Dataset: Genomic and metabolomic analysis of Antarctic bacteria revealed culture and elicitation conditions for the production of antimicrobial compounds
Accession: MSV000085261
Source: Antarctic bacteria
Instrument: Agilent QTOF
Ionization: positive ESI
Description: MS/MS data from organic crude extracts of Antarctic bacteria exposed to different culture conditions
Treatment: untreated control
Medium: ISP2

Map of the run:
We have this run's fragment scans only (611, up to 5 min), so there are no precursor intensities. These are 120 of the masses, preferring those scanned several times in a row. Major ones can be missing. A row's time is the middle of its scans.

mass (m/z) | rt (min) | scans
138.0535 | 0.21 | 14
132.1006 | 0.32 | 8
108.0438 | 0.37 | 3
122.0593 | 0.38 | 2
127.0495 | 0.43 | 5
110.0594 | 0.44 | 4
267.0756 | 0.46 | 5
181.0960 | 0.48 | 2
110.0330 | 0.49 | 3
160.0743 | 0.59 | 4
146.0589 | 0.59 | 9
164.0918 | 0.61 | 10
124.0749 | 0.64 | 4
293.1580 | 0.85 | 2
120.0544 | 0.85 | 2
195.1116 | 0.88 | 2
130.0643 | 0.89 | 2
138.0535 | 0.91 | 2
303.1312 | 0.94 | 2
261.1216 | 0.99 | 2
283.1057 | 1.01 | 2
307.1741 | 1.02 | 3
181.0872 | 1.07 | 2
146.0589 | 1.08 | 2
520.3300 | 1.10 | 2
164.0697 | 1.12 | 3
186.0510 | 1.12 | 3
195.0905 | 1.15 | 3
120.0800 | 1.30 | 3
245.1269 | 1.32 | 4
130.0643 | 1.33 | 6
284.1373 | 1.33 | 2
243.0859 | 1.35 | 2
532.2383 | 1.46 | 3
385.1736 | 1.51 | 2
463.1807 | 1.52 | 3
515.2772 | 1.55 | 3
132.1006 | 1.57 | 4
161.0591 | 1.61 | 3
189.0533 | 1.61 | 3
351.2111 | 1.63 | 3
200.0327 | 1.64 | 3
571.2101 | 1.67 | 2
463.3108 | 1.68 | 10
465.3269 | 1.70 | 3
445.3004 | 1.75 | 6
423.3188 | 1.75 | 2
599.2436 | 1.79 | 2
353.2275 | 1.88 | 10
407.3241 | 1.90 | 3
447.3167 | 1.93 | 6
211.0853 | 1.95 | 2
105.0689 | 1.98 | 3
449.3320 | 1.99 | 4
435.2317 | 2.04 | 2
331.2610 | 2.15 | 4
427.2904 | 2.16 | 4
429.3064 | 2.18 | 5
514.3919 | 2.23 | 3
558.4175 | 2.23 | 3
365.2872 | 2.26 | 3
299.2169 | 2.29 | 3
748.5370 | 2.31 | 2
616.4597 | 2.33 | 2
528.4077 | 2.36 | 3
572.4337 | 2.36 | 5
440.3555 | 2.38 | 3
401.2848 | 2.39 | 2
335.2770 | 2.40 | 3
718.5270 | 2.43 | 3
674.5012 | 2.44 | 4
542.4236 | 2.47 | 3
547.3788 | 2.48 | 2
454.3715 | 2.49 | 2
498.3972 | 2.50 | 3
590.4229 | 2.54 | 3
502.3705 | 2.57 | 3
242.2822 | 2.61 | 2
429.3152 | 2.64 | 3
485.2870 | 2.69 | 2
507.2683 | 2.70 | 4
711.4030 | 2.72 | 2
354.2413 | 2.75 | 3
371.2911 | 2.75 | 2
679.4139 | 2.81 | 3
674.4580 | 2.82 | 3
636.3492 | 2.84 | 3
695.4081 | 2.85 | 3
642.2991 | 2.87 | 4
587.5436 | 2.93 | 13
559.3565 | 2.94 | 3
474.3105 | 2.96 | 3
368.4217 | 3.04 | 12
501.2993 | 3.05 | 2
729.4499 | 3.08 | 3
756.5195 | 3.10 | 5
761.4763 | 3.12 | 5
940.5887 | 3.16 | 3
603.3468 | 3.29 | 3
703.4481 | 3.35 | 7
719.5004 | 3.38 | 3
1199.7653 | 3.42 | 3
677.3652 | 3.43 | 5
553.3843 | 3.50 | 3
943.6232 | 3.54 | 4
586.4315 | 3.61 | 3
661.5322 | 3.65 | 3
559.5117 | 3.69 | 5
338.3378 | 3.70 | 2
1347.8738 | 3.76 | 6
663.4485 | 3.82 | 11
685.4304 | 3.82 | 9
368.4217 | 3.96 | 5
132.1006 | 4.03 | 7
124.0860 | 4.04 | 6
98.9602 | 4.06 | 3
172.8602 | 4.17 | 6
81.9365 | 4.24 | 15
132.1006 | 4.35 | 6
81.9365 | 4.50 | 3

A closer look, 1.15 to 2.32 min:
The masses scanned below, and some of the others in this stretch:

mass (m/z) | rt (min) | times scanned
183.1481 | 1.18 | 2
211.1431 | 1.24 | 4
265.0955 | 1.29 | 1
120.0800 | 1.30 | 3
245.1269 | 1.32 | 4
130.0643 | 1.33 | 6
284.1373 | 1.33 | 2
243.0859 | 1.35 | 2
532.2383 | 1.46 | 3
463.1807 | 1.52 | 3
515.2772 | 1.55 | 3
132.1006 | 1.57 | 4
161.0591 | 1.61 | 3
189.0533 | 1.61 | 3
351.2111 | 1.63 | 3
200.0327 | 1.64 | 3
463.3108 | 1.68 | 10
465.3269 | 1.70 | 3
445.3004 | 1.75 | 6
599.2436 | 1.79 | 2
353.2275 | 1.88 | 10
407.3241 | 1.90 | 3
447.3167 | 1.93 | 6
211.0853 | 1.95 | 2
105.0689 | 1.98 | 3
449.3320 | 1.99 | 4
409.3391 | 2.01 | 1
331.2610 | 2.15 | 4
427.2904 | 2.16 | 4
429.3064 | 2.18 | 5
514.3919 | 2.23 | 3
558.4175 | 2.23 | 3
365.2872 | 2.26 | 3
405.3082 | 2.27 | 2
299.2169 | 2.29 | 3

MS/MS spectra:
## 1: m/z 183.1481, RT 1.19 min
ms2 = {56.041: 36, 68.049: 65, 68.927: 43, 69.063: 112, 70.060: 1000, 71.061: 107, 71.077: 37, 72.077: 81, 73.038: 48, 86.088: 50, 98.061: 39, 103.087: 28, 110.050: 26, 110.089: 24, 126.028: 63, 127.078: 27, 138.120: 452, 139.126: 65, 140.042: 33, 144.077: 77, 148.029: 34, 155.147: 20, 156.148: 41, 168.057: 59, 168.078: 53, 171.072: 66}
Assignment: The ion is C10H19N2O+. This scan alone may not settle the call. Much of the strong signal is not assigned to this ion.

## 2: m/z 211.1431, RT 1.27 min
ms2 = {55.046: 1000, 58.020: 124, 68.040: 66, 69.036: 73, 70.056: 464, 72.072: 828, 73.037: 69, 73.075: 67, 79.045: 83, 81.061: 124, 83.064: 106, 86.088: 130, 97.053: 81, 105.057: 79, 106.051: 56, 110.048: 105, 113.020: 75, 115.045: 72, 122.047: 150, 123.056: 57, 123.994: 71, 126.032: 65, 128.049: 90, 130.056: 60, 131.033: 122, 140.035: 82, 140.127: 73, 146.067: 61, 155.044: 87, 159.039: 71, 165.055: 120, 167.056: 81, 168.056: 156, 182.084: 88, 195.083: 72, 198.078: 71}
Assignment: Tentative composition C11H19N2O2+. This scan alone may not settle the call. Much of the strong signal is not assigned to this ion.

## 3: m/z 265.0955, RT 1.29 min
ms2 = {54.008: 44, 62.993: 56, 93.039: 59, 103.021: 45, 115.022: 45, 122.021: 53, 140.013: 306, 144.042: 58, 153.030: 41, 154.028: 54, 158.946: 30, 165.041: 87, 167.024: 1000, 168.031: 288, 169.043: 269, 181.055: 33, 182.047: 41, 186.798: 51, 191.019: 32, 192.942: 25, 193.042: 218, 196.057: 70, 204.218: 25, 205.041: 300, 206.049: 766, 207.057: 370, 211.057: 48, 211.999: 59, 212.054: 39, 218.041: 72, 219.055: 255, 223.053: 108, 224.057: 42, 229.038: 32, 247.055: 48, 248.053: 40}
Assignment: Losses from the precursor: C2H6O to 219.055. [M+H]+ of C16H12N2O2; best candidate, uncertain: Perlolyrine, OCc1ccc(-c2nccc3c2[nH]c2ccccc23)o1. This scan alone may not settle the call. Confidence 0.69.
Structure candidates for C16H12N2O2 [M+H]+, most likely first:
0.69 Perlolyrine, OCc1ccc(-c2nccc3c2[nH]c2ccccc23)o1
0.31 none of these

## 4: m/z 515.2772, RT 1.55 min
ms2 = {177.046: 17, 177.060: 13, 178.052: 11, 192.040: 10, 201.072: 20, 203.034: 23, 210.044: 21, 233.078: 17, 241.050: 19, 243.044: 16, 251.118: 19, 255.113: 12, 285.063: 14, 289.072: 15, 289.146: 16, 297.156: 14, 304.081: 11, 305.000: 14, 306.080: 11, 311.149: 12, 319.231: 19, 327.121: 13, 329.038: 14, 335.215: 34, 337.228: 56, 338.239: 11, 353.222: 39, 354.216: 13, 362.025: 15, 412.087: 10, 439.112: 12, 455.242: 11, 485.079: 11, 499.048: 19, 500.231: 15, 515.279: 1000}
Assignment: Losses from the precursor: C6H10O5 to 353.222, C6H12O6 to 335.215. No confident formula. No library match.

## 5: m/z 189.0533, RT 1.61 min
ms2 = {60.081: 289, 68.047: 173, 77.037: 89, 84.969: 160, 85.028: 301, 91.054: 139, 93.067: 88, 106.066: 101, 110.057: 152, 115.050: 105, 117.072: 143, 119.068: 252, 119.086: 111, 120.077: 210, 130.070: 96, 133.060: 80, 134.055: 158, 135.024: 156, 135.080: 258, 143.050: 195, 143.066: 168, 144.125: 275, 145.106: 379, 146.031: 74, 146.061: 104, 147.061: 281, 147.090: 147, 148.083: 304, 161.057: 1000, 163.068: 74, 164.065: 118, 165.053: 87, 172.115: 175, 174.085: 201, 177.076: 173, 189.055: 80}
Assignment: Tentative composition C11H9O3+. Much of the strong signal is not assigned to this ion.

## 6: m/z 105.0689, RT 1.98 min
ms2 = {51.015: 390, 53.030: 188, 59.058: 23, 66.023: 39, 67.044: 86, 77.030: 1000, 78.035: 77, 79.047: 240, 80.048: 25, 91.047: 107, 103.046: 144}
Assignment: Tentative composition C8H9+. This scan alone may not settle the call. Much of the strong signal is not assigned to this ion.

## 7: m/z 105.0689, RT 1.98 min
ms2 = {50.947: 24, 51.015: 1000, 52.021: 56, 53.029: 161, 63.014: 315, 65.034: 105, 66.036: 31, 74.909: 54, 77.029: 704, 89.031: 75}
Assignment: Tentative composition C8H9+. Much of the strong signal is not assigned to this ion.

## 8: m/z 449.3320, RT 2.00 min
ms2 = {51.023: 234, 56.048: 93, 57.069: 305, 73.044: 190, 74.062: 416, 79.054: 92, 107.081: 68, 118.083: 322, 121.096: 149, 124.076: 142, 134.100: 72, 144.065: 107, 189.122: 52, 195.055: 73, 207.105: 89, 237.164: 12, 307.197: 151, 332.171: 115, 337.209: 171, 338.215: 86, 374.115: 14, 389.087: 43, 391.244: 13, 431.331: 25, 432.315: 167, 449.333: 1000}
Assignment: By mass alone: 124.076 C7H10NO+, 121.096 C4H13N2O2+, 79.054 C6H7+, 57.069 C4H9+, 56.048 C3H6N+. No confident formula. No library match.

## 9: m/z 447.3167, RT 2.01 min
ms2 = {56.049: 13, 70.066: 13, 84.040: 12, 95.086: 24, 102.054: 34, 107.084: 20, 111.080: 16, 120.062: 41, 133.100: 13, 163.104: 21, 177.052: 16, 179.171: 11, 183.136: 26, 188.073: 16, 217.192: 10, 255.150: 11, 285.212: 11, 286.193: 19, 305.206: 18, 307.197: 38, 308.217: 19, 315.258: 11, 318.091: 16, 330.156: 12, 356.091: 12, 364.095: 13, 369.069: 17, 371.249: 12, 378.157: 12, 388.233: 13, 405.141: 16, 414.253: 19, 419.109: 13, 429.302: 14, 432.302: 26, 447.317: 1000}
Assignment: By mass alone: 102.054 C4H8NO2+, 95.086 C7H11+, 70.066 C4H8N+, 56.049 C3H6N+. Often a marker: 70.066 (proline immonium); isomers are possible. No confident formula. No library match.

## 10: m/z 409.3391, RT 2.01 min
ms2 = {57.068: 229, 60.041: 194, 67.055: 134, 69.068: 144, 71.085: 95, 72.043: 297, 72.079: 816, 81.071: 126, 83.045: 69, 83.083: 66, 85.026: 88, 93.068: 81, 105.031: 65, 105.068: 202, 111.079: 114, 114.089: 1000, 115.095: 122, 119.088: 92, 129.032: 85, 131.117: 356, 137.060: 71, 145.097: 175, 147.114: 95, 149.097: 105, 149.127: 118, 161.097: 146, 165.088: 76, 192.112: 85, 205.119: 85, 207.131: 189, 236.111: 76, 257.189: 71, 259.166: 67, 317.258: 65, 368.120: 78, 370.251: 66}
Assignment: By mass alone: 149.127 C6H17N2O2+, 81.071 C6H9+, 72.043 C3H6NO+, 69.068 C5H9+, 67.055 C5H7+. No confident formula. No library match.

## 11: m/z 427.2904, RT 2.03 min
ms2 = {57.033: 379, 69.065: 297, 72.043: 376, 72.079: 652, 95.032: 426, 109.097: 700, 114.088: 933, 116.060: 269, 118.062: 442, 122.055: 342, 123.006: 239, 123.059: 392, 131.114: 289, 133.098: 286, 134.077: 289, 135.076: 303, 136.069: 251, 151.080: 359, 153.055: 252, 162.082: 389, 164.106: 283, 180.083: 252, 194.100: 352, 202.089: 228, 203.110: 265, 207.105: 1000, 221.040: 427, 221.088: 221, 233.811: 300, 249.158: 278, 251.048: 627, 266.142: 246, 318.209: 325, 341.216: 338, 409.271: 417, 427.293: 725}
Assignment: By mass alone: 72.079 C4H10N+, 72.043 C3H6NO+, 57.033 C3H5O+. No confident formula. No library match.

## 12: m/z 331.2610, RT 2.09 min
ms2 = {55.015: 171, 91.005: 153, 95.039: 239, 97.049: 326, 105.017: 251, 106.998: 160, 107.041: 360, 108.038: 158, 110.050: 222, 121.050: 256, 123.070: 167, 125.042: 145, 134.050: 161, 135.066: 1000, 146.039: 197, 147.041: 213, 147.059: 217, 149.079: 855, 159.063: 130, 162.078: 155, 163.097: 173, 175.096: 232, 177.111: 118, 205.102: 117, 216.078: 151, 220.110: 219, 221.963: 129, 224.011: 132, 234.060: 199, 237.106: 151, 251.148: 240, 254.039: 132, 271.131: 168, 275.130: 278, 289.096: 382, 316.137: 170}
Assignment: By mass alone: 105.017 C3H5O4+, 97.049 C3H5N4+. No confident formula. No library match.

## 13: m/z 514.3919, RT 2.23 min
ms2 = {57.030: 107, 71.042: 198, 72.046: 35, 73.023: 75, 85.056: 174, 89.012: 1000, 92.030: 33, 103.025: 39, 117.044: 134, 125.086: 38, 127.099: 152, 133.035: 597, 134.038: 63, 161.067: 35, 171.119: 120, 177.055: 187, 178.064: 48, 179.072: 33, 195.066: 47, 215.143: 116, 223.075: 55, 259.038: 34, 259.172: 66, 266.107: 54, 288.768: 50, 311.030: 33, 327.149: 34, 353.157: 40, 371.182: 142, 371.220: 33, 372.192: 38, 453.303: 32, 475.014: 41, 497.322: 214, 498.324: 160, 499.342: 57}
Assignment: Tentative composition C25H56NO9+. This scan alone may not settle the call.

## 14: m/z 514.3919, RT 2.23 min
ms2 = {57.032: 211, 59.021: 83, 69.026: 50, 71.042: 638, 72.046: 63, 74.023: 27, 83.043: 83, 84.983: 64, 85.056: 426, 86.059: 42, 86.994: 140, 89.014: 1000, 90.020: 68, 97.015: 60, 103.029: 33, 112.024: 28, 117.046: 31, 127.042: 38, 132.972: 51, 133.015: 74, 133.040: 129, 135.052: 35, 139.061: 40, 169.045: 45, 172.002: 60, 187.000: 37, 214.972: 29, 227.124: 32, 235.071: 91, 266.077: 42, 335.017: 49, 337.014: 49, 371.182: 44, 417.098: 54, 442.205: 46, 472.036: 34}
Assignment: Tentative composition C25H56NO9+. This scan alone may not settle the call. Much of the strong signal is not assigned to this ion.

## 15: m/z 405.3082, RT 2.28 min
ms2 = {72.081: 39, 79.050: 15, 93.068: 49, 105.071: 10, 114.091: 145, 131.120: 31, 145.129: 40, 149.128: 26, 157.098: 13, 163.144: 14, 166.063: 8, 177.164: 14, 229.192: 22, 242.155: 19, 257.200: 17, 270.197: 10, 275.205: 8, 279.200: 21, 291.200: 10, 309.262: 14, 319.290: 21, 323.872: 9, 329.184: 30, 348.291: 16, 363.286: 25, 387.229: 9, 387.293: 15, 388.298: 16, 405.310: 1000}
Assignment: By mass alone: 72.081 C4H10N+. Candidate ion formulas, none certain: C24H41N2O3+, score 0.21. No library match.

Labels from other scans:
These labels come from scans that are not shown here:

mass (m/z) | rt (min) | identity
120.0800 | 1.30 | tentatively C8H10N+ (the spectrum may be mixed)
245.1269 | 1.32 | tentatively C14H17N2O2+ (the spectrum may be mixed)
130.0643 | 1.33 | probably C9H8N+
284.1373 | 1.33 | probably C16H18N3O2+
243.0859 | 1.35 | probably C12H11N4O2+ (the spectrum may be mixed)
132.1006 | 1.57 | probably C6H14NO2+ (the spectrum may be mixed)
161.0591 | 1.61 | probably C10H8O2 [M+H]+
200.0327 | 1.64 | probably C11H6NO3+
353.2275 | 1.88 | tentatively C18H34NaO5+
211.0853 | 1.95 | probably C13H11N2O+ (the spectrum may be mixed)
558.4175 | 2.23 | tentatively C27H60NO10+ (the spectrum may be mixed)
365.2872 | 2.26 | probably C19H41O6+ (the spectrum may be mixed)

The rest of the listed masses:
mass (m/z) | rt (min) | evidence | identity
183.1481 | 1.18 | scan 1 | probably C10H19N2O+ (the spectrum may be mixed)
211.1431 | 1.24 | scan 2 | tentatively C11H19N2O2+ (the spectrum may be mixed)
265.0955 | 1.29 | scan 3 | tentatively Perlolyrine, C16H12N2O2 [M+H]+
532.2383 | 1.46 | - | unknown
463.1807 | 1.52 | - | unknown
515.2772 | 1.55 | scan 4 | unknown
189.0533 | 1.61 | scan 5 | tentatively C11H9O3+ (the spectrum may be mixed)
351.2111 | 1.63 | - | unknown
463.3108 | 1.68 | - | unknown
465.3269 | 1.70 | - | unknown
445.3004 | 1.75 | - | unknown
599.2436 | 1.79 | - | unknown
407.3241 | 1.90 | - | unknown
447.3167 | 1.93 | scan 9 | unknown
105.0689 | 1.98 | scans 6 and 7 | tentatively C8H9+ (the spectrum may be mixed)
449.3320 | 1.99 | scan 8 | unknown
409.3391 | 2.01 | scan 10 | unknown
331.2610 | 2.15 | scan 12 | unknown
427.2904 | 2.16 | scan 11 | unknown
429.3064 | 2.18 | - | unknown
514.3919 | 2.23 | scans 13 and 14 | tentatively C25H56NO9+
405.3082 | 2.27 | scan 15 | unknown
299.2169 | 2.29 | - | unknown